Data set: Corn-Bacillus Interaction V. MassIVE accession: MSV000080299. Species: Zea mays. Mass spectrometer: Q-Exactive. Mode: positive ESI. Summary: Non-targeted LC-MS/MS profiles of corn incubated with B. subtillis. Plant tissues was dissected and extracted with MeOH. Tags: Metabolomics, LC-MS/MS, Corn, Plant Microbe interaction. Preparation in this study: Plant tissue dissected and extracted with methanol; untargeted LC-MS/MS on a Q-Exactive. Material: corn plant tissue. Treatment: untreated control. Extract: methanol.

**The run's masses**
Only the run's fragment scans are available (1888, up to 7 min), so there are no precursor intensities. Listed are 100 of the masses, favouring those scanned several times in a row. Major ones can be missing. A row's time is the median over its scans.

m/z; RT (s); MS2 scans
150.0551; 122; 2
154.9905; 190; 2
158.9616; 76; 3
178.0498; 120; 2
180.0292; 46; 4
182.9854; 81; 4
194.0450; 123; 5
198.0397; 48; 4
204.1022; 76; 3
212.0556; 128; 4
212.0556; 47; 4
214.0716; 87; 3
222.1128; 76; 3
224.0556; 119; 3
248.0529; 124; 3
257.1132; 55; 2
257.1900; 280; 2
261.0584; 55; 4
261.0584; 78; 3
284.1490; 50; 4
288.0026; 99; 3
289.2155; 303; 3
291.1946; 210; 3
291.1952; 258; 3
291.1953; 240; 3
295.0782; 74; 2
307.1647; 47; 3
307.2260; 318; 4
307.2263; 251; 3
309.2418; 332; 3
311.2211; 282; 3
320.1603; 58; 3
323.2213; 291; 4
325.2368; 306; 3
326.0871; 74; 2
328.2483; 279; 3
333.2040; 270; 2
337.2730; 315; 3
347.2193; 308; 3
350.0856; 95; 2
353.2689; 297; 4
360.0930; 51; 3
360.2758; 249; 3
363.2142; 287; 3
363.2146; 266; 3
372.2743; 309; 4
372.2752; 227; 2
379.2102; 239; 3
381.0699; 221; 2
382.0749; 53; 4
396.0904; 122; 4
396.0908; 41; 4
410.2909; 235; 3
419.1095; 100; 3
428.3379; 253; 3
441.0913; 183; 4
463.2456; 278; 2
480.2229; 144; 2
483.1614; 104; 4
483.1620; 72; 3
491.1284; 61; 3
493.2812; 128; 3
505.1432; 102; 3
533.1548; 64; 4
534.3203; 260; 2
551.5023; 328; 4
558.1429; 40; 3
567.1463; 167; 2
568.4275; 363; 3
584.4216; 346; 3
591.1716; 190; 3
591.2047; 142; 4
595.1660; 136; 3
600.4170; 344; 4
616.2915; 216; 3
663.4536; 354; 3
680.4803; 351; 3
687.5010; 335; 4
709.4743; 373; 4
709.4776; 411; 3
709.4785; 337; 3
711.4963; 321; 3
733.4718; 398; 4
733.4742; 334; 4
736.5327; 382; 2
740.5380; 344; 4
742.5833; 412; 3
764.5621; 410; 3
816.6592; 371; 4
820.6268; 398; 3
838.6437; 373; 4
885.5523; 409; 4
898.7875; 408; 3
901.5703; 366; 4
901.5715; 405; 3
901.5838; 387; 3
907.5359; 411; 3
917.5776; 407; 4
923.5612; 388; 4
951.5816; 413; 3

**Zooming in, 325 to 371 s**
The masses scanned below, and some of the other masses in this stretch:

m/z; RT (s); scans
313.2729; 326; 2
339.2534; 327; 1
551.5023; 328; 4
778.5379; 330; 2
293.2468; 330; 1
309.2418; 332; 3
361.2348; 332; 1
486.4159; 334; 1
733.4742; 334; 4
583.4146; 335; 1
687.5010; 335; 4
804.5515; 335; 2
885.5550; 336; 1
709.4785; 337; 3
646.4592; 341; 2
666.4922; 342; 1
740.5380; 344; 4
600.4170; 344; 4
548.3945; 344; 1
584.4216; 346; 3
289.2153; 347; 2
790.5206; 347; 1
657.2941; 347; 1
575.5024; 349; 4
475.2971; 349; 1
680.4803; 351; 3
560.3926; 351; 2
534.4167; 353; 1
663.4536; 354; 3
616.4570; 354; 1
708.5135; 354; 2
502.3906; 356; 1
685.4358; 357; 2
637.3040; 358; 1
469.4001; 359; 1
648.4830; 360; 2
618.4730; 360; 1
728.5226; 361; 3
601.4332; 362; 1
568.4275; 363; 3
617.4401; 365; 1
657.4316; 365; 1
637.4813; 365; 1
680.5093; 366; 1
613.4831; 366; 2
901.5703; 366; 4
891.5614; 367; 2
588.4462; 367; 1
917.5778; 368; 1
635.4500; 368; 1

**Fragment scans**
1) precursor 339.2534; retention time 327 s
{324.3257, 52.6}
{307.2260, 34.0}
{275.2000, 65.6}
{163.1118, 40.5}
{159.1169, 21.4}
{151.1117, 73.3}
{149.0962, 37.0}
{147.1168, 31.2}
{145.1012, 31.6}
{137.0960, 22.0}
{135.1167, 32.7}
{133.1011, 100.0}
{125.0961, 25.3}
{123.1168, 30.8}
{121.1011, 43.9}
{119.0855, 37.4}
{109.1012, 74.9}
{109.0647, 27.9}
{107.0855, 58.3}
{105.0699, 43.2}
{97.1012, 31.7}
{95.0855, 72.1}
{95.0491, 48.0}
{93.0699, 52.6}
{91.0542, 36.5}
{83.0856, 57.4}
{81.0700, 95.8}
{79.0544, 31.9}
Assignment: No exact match. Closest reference: FA 18:2;O3 ([M+H-H2O]+ 311.2217), shifted by +28.0313 (+C2H4). Ion formula C20H35O4+. Likely change: C2H4 more (chain two carbons longer, or two methyls). Treat the relationship as a lead only.
Annotated peaks: m/z 275.2000 C18H27O2+; m/z 163.1118 C11H15O+; m/z 159.1169 C12H15+; m/z 151.1117 C10H15O+; m/z 149.0962 C10H13O+; m/z 147.1168 C11H15+; m/z 145.1012 C11H13+; m/z 137.0960 C9H13O+; m/z 135.1167 C10H15+; m/z 133.1011 C10H13+; m/z 125.0961 C8H13O+; m/z 123.1168 C9H15+; m/z 121.1011 C9H13+; m/z 119.0855 C9H11+; m/z 109.1012 C8H13+; m/z 109.0647 C7H9O+; m/z 107.0855 C8H11+; m/z 105.0699 C8H9+; m/z 97.1012 C7H13+; m/z 95.0855 C7H11+; m/z 95.0491 C6H7O+; m/z 93.0699 C7H9+; m/z 91.0542 C7H7+; m/z 83.0856 C6H11+; m/z 81.0700 C6H9+; m/z 79.0544 C6H7+

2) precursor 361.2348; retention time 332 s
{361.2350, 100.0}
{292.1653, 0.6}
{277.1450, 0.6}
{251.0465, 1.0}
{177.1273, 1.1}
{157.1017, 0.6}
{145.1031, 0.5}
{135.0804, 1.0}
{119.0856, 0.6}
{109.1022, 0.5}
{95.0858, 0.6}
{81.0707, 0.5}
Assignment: C20H34NaO4+; most likely C20H34O4 as [M+Na]+. No structure assigned. Confidence 0.93.
Annotated peaks: m/z 361.2350 C20H34NaO4+ (precursor); m/z 177.1273 C12H17O+; m/z 157.1017 C12H13+; m/z 135.0804 C9H11O+; m/z 119.0856 C9H11+; m/z 109.1022 C8H13+; m/z 95.0858 C7H11+; m/z 81.0707 C6H9+

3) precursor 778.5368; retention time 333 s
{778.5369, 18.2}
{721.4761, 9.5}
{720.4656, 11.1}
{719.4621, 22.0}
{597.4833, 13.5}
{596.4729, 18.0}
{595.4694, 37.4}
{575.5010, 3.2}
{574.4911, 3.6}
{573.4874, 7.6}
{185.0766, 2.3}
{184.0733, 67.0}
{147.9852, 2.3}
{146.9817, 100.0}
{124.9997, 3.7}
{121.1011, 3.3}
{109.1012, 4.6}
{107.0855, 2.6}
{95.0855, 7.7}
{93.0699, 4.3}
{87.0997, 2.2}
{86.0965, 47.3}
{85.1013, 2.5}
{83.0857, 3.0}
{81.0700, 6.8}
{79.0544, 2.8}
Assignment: C42H78NNaO8P+; most likely C42H78NO8P as [M+Na]+. No structure assigned. Confidence 0.95. Likely class: Glycerophospholipids.
Annotated peaks: m/z 778.5369 C42H78NNaO8P+ (precursor); m/z 721.4761 C39H71NaO8P+ (C3H7N lost); m/z 720.4656 C39H70NaO8P+•; m/z 719.4621 C39H69NaO8P+ (C3H9N lost); m/z 146.9817 C2H5NaO4P+; m/z 109.1012 C8H13+; m/z 95.0855 C7H11+; m/z 93.0699 C7H9+; m/z 86.0965 C5H12N+; m/z 81.0700 C6H9+

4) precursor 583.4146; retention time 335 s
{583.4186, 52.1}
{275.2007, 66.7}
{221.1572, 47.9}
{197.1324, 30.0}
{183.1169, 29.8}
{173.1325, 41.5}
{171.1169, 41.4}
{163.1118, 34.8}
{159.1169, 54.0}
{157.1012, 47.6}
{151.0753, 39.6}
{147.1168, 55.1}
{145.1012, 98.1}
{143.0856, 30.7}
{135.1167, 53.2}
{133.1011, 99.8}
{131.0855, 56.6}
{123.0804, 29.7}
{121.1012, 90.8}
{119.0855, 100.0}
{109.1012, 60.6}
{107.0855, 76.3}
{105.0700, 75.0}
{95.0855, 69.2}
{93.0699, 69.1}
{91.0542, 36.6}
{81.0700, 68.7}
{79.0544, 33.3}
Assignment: The ion is C40H55O3+. Another ion of the same compound would help confirm this. Confidence 0.96.
Annotated peaks: m/z 583.4186 C40H55O3+ (precursor); m/z 275.2007 C18H27O2+; m/z 197.1324 C15H17+; m/z 183.1169 C14H15+; m/z 173.1325 C13H17+; m/z 171.1169 C13H15+; m/z 163.1118 C11H15O+; m/z 159.1169 C12H15+; m/z 157.1012 C12H13+; m/z 151.0753 C9H11O2+; m/z 147.1168 C11H15+; m/z 145.1012 C11H13+; m/z 143.0856 C11H11+; m/z 135.1167 C10H15+; m/z 133.1011 C10H13+; m/z 131.0855 C10H11+; m/z 123.0804 C8H11O+; m/z 121.1012 C9H13+; m/z 119.0855 C9H11+; m/z 109.1012 C8H13+; m/z 107.0855 C8H11+; m/z 105.0700 C8H9+; m/z 95.0855 C7H11+; m/z 93.0699 C7H9+; m/z 91.0542 C7H7+; m/z 81.0700 C6H9+; m/z 79.0544 C6H7+

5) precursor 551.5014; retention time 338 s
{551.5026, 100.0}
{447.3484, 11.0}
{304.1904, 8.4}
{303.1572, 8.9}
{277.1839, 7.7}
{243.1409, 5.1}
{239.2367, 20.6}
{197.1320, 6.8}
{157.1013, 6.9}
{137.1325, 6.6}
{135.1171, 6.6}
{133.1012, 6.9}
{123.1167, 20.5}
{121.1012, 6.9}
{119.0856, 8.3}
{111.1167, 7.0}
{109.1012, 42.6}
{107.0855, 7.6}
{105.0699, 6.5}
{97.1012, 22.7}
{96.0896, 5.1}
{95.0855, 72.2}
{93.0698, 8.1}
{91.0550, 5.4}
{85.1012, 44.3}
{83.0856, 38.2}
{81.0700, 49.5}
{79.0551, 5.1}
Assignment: The ion is C35H67O4+. Confidence 0.96. Likely class: Glycerolipids.
Annotated peaks: m/z 551.5026 C35H67O4+ (precursor); m/z 239.2367 C16H31O+; m/z 197.1320 C15H17+; m/z 157.1013 C12H13+; m/z 137.1325 C10H17+; m/z 135.1171 C10H15+; m/z 133.1012 C10H13+; m/z 123.1167 C9H15+; m/z 121.1012 C9H13+; m/z 119.0856 C9H11+; m/z 111.1167 C8H15+; m/z 109.1012 C8H13+; m/z 107.0855 C8H11+; m/z 105.0699 C8H9+; m/z 97.1012 C7H13+; m/z 95.0855 C7H11+; m/z 93.0698 C7H9+; m/z 91.0550 C7H7+; m/z 85.1012 C6H13+; m/z 83.0856 C6H11+; m/z 81.0700 C6H9+; m/z 79.0551 C6H7+

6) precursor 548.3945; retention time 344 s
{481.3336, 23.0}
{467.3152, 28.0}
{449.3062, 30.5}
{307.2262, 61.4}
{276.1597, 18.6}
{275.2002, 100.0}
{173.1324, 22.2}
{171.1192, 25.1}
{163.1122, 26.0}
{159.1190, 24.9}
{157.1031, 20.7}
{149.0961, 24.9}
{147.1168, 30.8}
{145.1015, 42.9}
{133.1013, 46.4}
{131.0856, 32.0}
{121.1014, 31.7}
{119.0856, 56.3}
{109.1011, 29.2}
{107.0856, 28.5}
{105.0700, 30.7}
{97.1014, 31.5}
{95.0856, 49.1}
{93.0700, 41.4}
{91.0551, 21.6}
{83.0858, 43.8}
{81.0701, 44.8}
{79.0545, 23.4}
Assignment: The ion is C32H54NO6+. Confidence 0.90.
Annotated peaks: m/z 481.3336 C31H45O4+; m/z 467.3152 C30H43O4+; m/z 449.3062 C30H41O3+; m/z 307.2262 C19H31O3+; m/z 276.1597 C16H22NO3+; m/z 275.2002 C18H27O2+; m/z 173.1324 C13H17+; m/z 163.1122 C11H15O+; m/z 149.0961 C10H13O+; m/z 147.1168 C11H15+; m/z 145.1015 C11H13+; m/z 133.1013 C10H13+; m/z 131.0856 C10H11+; m/z 121.1014 C9H13+; m/z 119.0856 C9H11+; m/z 109.1011 C8H13+; m/z 107.0856 C8H11+; m/z 105.0700 C8H9+; m/z 97.1014 C7H13+; m/z 95.0856 C7H11+; m/z 93.0700 C7H9+; m/z 91.0551 C7H7+; m/z 83.0858 C6H11+; m/z 81.0701 C6H9+; m/z 79.0545 C6H7+

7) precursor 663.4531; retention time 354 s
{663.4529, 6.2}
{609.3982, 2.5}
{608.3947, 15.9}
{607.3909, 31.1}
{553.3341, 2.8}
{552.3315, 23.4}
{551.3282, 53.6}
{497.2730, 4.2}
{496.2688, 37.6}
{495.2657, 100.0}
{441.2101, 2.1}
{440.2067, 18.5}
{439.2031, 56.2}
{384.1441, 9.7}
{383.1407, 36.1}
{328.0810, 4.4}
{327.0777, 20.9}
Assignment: Level 2: Tris(2,4-di-tert-butylphenyl)phosphate | C42H63O4P | [M+H]+ | c1(C(C)(C)C)cc(C(C)(C)C)ccc1OP(=O)(Oc1ccc(C(C)(C)C)cc1C(C)(C)C)Oc1ccc(C(C)(C)C)cc1C(C)(C)C. (Organic acids and derivatives > Organic phosphoric acids and derivatives).
Annotated peaks: m/z 663.4529 C42H64O4P+ (precursor); m/z 608.3947 C38H57O4P+•; m/z 607.3909 C38H56O4P+ (C4H8 lost); m/z 551.3282 C34H48O4P+; m/z 495.2657 C30H40O4P+; m/z 439.2031 C26H32O4P+; m/z 383.1407 C22H24O4P+; m/z 327.0777 C18H16O4P+

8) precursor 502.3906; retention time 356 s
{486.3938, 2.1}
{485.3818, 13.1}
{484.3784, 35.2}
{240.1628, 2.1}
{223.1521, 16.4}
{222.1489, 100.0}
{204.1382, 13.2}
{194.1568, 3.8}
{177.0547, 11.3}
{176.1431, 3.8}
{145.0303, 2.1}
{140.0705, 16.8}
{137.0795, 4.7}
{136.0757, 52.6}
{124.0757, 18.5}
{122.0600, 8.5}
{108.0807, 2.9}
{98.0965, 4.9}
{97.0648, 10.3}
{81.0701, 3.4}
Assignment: The ion is C31H52NO4+. Confidence 0.99. Likely class: Fatty Acyls.
Annotated peaks: m/z 484.3784 C31H50NO3+ (H2O lost); m/z 222.1489 C13H20NO2+; m/z 204.1382 C13H18NO+; m/z 177.0547 C10H9O3+; m/z 140.0705 C7H10NO2+; m/z 136.0757 C8H10NO+; m/z 124.0757 C7H10NO+; m/z 122.0600 C7H8NO+; m/z 98.0965 C6H12N+; m/z 97.0648 C6H9O+

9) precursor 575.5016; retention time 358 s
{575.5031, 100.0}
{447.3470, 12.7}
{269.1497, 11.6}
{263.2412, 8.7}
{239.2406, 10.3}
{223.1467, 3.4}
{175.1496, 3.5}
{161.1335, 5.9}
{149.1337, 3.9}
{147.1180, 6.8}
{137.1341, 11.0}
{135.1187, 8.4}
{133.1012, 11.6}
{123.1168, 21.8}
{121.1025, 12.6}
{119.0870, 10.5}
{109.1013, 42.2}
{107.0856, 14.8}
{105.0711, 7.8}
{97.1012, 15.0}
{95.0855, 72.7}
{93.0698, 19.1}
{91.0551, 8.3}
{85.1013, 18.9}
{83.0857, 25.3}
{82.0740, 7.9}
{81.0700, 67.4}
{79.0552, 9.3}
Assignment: Fragments with one fitting formula: 161.1335 C12H17+, 149.1337 C11H17+, 147.1180 C11H15+, 133.1012 C10H13+, 123.1168 C9H15+, 109.1013 C8H13+, 107.0856 C8H11+, 105.0711 C8H9+, 97.1012 C7H13+, 95.0855 C7H11+, 93.0698 C7H9+, 91.0551 C7H7+, 85.1013 C6H13+, 83.0857 C6H11+, 81.0700 C6H9+, 79.0552 C6H7+. No formula scored well. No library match.

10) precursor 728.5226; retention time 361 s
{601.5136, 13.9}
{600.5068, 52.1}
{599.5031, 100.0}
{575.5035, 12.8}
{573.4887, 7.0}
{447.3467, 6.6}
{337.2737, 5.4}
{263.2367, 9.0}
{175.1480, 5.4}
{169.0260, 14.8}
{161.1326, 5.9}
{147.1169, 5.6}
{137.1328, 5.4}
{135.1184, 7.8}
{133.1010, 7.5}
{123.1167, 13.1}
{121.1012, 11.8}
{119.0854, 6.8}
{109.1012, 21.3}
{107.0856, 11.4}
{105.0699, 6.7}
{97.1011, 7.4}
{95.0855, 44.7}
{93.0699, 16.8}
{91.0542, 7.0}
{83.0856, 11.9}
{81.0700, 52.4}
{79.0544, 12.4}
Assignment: Likely CCCCCC=CCC=CCCCCCCCC(=O)OCC(COP(=O)(O)OC)OC(=O)CCCCCCCC=CCC=CCCCCC or a close isomer (C40H71O8P, [M+NH4]+). Confidence 0.72.
Annotated peaks: m/z 599.5031 C39H67O4+; m/z 575.5035 C37H67O4+; m/z 573.4887 C37H65O4+; m/z 447.3467 C28H47O4+; m/z 337.2737 C21H37O3+; m/z 263.2367 C18H31O+; m/z 175.1480 C13H19+; m/z 169.0260 C4H10O5P+; m/z 161.1326 C12H17+; m/z 147.1169 C11H15+; m/z 137.1328 C10H17+; m/z 133.1010 C10H13+; m/z 123.1167 C9H15+; m/z 121.1012 C9H13+; m/z 119.0854 C9H11+; m/z 109.1012 C8H13+; m/z 107.0856 C8H11+; m/z 105.0699 C8H9+; m/z 97.1011 C7H13+; m/z 95.0855 C7H11+; m/z 93.0699 C7H9+; m/z 91.0542 C7H7+; m/z 83.0856 C6H11+; m/z 81.0700 C6H9+; m/z 79.0544 C6H7+

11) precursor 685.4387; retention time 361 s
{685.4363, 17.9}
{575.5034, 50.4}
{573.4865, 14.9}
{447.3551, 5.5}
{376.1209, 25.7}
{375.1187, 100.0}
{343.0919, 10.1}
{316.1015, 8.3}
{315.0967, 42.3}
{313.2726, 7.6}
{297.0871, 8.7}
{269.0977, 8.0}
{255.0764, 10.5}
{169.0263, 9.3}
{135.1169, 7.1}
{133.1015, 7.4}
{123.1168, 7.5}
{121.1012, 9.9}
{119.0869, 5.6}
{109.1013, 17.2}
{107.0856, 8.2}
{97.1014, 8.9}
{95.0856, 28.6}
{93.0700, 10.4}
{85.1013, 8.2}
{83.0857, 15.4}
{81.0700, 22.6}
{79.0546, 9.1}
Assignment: Comes out with scan 7, and together they fit one molecule, C42H63O4P, as [M+H]+ there and [M+Na]+ here. That would make the ion C42H63NaO4P+.

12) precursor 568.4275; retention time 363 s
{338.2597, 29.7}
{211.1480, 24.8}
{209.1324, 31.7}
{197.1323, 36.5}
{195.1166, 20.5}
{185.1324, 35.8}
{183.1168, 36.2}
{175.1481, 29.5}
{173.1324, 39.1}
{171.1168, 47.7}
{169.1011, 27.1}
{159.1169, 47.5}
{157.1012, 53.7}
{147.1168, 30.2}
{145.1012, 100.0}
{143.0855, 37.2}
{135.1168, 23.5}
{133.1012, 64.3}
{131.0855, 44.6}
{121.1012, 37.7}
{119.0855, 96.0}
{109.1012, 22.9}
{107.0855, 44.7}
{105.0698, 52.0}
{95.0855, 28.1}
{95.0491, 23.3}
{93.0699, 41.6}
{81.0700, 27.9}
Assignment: Fragments with one fitting formula: 173.1324 C13H17+, 171.1168 C13H15+, 169.1011 C13H13+, 159.1169 C12H15+, 157.1012 C12H13+, 147.1168 C11H15+, 145.1012 C11H13+, 143.0855 C11H11+, 135.1168 C10H15+, 133.1012 C10H13+, 131.0855 C10H11+, 121.1012 C9H13+, 119.0855 C9H11+, 109.1012 C8H13+, 107.0855 C8H11+, 105.0698 C8H9+, 95.0855 C7H11+, 93.0699 C7H9+, 81.0700 C6H9+. Candidate ion formulas, none certain: C36H59NO2P+ 0.08. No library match.

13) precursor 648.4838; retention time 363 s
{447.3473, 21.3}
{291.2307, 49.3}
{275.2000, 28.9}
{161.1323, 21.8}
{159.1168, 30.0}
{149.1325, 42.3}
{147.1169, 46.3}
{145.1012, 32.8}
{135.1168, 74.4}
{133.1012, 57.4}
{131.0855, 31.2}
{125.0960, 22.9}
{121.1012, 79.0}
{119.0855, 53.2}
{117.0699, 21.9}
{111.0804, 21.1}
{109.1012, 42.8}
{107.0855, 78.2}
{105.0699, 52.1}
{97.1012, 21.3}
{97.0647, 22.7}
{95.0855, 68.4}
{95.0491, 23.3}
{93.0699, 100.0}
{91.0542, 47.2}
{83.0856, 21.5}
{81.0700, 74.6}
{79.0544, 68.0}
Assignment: Candidate ion formulas, none certain: C38H66NO7+ 0.52. Assuming C38H66NO7+: assigned product ions: 447.3473 C28H47O4+, 291.2307 C19H31O2+, 275.2000 C18H27O2+, 161.1323 C12H17+, 159.1168 C12H15+, 149.1325 C11H17+, 147.1169 C11H15+, 145.1012 C11H13+, 135.1168 C10H15+, 133.1012 C10H13+, 131.0855 C10H11+, 125.0960 C8H13O+, 121.1012 C9H13+, 119.0855 C9H11+, 117.0699 C9H9+, 111.0804 C7H11O+, 109.1012 C8H13+, 107.0855 C8H11+, 105.0699 C8H9+, 97.1012 C7H13+, 97.0647 C6H9O+, 95.0855 C7H11+, 95.0491 C6H7O+, 93.0699 C7H9+, 91.0542 C7H7+, 83.0856 C6H11+, 81.0700 C6H9+, 79.0544 C6H7+. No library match.

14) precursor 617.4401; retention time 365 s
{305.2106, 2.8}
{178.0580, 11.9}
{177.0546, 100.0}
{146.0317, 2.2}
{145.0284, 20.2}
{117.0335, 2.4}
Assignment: Tentatively COc1cc(C=CC(=O)OCC2COC(=O)CCCCCCCCCCCCCCCCCCCCCCCO2)ccc1O or a related isomer (C37H60O7, [M+H]+). Confidence 0.51.
Annotated peaks: m/z 177.0546 C10H9O3+; m/z 145.0284 C9H5O2+
Ranked candidates: 32% COc1cc(C=CC(=O)OCC2COC(=O)CCCCCCCCCCCCCCCCCCCCCCCO2)ccc1O as [M+H]+; 9% COc1cc(C=CC(=O)OCCCCCCCCCCCCCCCCCCCCCCCC(=O)OCC(O)CO)ccc1O as [M+H-H2O]+; 59% other

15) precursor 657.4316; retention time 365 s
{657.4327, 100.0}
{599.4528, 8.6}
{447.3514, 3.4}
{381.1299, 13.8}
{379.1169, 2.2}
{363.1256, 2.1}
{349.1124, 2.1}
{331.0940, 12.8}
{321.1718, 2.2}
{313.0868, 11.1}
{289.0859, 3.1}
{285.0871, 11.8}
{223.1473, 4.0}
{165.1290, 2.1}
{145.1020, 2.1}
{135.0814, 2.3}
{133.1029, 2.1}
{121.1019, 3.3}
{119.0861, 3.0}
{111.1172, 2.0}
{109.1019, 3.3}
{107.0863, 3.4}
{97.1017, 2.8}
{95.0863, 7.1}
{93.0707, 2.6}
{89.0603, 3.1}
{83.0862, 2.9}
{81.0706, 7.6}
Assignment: C37H62NaO8+; most likely C37H62O8 as [M+Na]+. No structure assigned. Another ion of the same compound would help confirm this. Confidence 0.86.
Annotated peaks: m/z 657.4327 C37H62NaO8+ (precursor); m/z 321.1718 C18H25O5+; m/z 145.1020 C11H13+; m/z 135.0814 C9H11O+; m/z 121.1019 C9H13+; m/z 119.0861 C9H11+; m/z 111.1172 C8H15+; m/z 109.1019 C8H13+; m/z 107.0863 C8H11+; m/z 97.1017 C7H13+; m/z 95.0863 C7H11+; m/z 93.0707 C7H9+; m/z 83.0862 C6H11+; m/z 81.0706 C6H9+

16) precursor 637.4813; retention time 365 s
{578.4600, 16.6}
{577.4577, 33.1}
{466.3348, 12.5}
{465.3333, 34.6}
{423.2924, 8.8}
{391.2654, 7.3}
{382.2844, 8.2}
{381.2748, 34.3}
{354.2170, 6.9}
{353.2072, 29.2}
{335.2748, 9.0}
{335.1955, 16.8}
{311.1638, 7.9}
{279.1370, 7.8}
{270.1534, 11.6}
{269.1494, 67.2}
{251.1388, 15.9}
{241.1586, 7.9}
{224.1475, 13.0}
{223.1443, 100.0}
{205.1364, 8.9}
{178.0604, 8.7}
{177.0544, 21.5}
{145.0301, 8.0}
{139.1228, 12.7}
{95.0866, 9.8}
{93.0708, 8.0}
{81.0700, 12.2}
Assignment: Precursor loses C2H4O2 to 577.4577. Fragments with one fitting formula: 139.1228 C8H15N2+, 95.0866 C7H11+, 93.0708 C7H9+, 81.0700 C6H9+. No formula scored well. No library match.

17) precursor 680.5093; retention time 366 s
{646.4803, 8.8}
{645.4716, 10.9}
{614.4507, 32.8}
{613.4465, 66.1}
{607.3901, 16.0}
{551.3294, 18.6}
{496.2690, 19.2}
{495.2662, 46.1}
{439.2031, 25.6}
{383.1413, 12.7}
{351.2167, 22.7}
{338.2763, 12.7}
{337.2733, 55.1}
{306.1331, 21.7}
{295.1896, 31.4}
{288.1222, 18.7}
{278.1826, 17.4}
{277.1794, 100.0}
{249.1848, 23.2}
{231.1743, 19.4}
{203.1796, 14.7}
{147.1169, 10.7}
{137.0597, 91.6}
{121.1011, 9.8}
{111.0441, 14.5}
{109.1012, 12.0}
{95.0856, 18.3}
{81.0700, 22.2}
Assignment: Ion formula probably C39H70NO8+. Confidence 0.73.
Annotated peaks: m/z 645.4716 C39H65O7+ (H2O + NH3 lost); m/z 613.4465 C38H61O6+; m/z 351.2167 C20H31O5+; m/z 337.2733 C21H37O3+; m/z 306.1331 C16H20NO5+; m/z 295.1896 C17H27O4+; m/z 288.1222 C16H18NO4+; m/z 277.1794 C17H25O3+; m/z 249.1848 C16H25O2+; m/z 231.1743 C16H23O+; m/z 203.1796 C15H23+; m/z 147.1169 C11H15+; m/z 137.0597 C8H9O2+; m/z 121.1011 C9H13+; m/z 111.0441 C6H7O2+; m/z 109.1012 C8H13+; m/z 95.0856 C7H11+; m/z 81.0700 C6H9+

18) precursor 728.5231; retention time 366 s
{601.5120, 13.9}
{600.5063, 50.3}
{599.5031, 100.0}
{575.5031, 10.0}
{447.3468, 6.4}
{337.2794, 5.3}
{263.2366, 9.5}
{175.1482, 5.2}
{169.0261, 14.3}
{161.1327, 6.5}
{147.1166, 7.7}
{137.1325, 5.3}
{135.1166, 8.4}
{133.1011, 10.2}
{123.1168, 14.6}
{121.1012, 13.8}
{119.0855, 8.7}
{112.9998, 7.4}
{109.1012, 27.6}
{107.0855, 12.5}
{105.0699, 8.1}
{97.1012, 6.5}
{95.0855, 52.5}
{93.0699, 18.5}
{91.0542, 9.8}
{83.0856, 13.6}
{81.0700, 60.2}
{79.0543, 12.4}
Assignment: Likely CCCCCC=CCC=CCCCCCCCC(=O)OCC(COP(=O)(O)OC)OC(=O)CCCCCCCC=CCC=CCCCCC or a close isomer (C40H71O8P, [M+NH4]+). Confidence 0.72.
Annotated peaks: m/z 599.5031 C39H67O4+; m/z 575.5031 C37H67O4+; m/z 447.3468 C28H47O4+; m/z 263.2366 C18H31O+; m/z 175.1482 C13H19+; m/z 169.0261 C4H10O5P+; m/z 161.1327 C12H17+; m/z 147.1166 C11H15+; m/z 137.1325 C10H17+; m/z 135.1166 C10H15+; m/z 133.1011 C10H13+; m/z 123.1168 C9H15+; m/z 121.1012 C9H13+; m/z 119.0855 C9H11+; m/z 112.9998 CH6O4P+; m/z 109.1012 C8H13+; m/z 107.0855 C8H11+; m/z 105.0699 C8H9+; m/z 97.1012 C7H13+; m/z 95.0855 C7H11+; m/z 93.0699 C7H9+; m/z 91.0542 C7H7+; m/z 83.0856 C6H11+; m/z 81.0700 C6H9+; m/z 79.0543 C6H7+

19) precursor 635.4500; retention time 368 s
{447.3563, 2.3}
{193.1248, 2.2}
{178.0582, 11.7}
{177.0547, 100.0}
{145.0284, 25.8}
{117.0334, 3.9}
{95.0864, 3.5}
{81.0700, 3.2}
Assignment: Appears at about the same time as scan 15, and the two masses fit one molecule, C37H62O8, as [M+Na]+ there and [M+H]+ here. Tentatively COc1cc(C=CC(=O)OCCCCCCCCCCCCCCCCCCCCCCCC(=O)OCC(O)CO)ccc1O or a related isomer (C37H62O8, [M+H]+). Confidence 0.52. Likely class: Cinnamic acids and derivatives.
Annotated peaks: m/z 177.0547 C10H9O3+; m/z 145.0284 C9H5O2+
Ranked candidates for C37H62O8 [M+H]+: 24% COc1cc(C=CC(=O)OCCCCCCCCCCCCCCCCCCCCCCCC(=O)OCC(O)CO)ccc1O; 3% COc1cc(C=CC(=O)OCC(O)COC(=O)CCCCCCCCCCCCCCCCCCCCCCCO)ccc1O (in silico); 73% other

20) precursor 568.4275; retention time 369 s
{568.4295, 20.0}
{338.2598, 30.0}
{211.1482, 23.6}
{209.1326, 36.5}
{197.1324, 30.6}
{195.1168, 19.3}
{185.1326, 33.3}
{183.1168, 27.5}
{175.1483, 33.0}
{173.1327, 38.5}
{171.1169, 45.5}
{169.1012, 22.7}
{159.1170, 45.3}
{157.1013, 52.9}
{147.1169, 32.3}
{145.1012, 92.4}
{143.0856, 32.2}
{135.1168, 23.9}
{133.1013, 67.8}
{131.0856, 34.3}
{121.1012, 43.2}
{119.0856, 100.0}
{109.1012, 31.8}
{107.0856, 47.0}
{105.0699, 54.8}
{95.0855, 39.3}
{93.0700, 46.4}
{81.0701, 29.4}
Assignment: Fragments with one fitting formula: 173.1327 C13H17+, 171.1169 C13H15+, 169.1012 C13H13+, 159.1170 C12H15+, 157.1013 C12H13+, 147.1169 C11H15+, 145.1012 C11H13+, 143.0856 C11H11+, 135.1168 C10H15+, 133.1013 C10H13+, 131.0856 C10H11+, 121.1012 C9H13+, 119.0856 C9H11+, 109.1012 C8H13+, 107.0856 C8H11+, 105.0699 C8H9+, 95.0855 C7H11+, 93.0700 C7H9+, 81.0701 C6H9+. Candidate ion formulas, none certain: C36H59NO2P+ 0.08. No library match.

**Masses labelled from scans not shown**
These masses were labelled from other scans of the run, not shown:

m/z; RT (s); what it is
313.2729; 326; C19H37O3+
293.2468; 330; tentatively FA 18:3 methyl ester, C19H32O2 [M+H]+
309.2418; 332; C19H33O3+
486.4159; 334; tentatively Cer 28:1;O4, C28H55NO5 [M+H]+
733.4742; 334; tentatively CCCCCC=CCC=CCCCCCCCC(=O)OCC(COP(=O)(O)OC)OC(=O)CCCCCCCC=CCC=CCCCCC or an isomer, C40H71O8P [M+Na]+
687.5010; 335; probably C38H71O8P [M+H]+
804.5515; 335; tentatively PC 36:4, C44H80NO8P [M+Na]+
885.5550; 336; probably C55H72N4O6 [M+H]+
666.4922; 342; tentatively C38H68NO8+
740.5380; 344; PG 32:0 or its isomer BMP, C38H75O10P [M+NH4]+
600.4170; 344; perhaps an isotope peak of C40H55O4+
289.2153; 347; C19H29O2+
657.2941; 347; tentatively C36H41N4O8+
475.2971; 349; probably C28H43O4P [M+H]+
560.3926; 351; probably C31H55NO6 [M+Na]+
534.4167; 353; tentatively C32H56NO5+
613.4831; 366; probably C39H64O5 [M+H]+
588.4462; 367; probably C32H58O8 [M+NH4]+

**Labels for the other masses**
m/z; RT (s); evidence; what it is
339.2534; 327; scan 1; C20H35O4+
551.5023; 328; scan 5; C35H67O4+
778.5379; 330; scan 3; probably C42H78NO8P [M+Na]+
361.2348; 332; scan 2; probably C20H34O4 [M+Na]+
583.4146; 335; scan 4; probably C40H55O3+
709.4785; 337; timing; probably [M+Na]+ of the molecule that gives 687.5010 (C38H71O8P)
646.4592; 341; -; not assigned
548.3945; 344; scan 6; C32H54NO6+
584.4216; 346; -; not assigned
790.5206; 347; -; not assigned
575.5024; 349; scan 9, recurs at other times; not assigned (perhaps background, or a peak's tail)
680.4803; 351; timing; probably [M+NH4]+ of the molecule that gives 663.4536 (putatively Tris(2,4-di-tert-butylphenyl)phosphate), usually a lab contaminant
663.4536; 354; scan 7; putatively Tris(2,4-di-tert-butylphenyl)phosphate, C42H63O4P [M+H]+, usually a lab contaminant
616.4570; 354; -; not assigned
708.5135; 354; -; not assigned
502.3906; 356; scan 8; C31H52NO4+
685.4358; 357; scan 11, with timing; probably [M+Na]+ of the molecule that gives 663.4536 (putatively Tris(2,4-di-tert-butylphenyl)phosphate), usually a lab contaminant
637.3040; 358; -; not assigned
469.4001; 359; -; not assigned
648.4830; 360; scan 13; not assigned
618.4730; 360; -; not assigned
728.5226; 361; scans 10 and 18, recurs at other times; likely CCCCCC=CCC=CCCCCCCCC(=O)OCC(COP(=O)(O)OC)OC(=O)CCCCCCCC=CCC=CCCCCC or an isomer, C40H71O8P [M+NH4]+ (perhaps background, or a peak's tail)
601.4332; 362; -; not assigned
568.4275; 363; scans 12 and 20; not assigned
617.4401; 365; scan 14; tentatively COc1cc(C=CC(=O)OCC2COC(=O)CCCCCCCCCCCCCCCCCCCCCCCO2)ccc1O or an isomer, C37H60O7 [M+H]+
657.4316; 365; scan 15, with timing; probably [M+Na]+ of the molecule that gives 635.4500 (C37H62O8)
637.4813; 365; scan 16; not assigned
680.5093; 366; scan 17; tentatively C39H70NO8+
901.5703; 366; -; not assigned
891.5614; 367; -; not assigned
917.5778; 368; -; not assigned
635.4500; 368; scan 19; tentatively COc1cc(C=CC(=O)OCCCCCCCCCCCCCCCCCCCCCCCC(=O)OCC(O)CO)ccc1O or an isomer, C37H62O8 [M+H]+

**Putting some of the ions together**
- At 335 s, 2 masses probably come from one molecule, C38H71O8P: 687.5010 [M+H]+ and 709.4785 [M+Na]+.
- At 354 s, 3 masses probably come from one molecule, putatively Tris(2,4-di-tert-butylphenyl)phosphate (C42H63O4P), usually a lab contaminant: 663.4536 [M+H]+, 685.4358 [M+Na]+ and 680.4803 [M+NH4]+.
- At 368 s, 2 masses probably come from one molecule, tentatively COc1cc(C=CC(=O)OCCCCCCCCCCCCCCCCCCCCCCCC(=O)OCC(O)CO)ccc1O or an isomer (C37H62O8): 635.4500 [M+H]+ and 657.4316 [M+Na]+.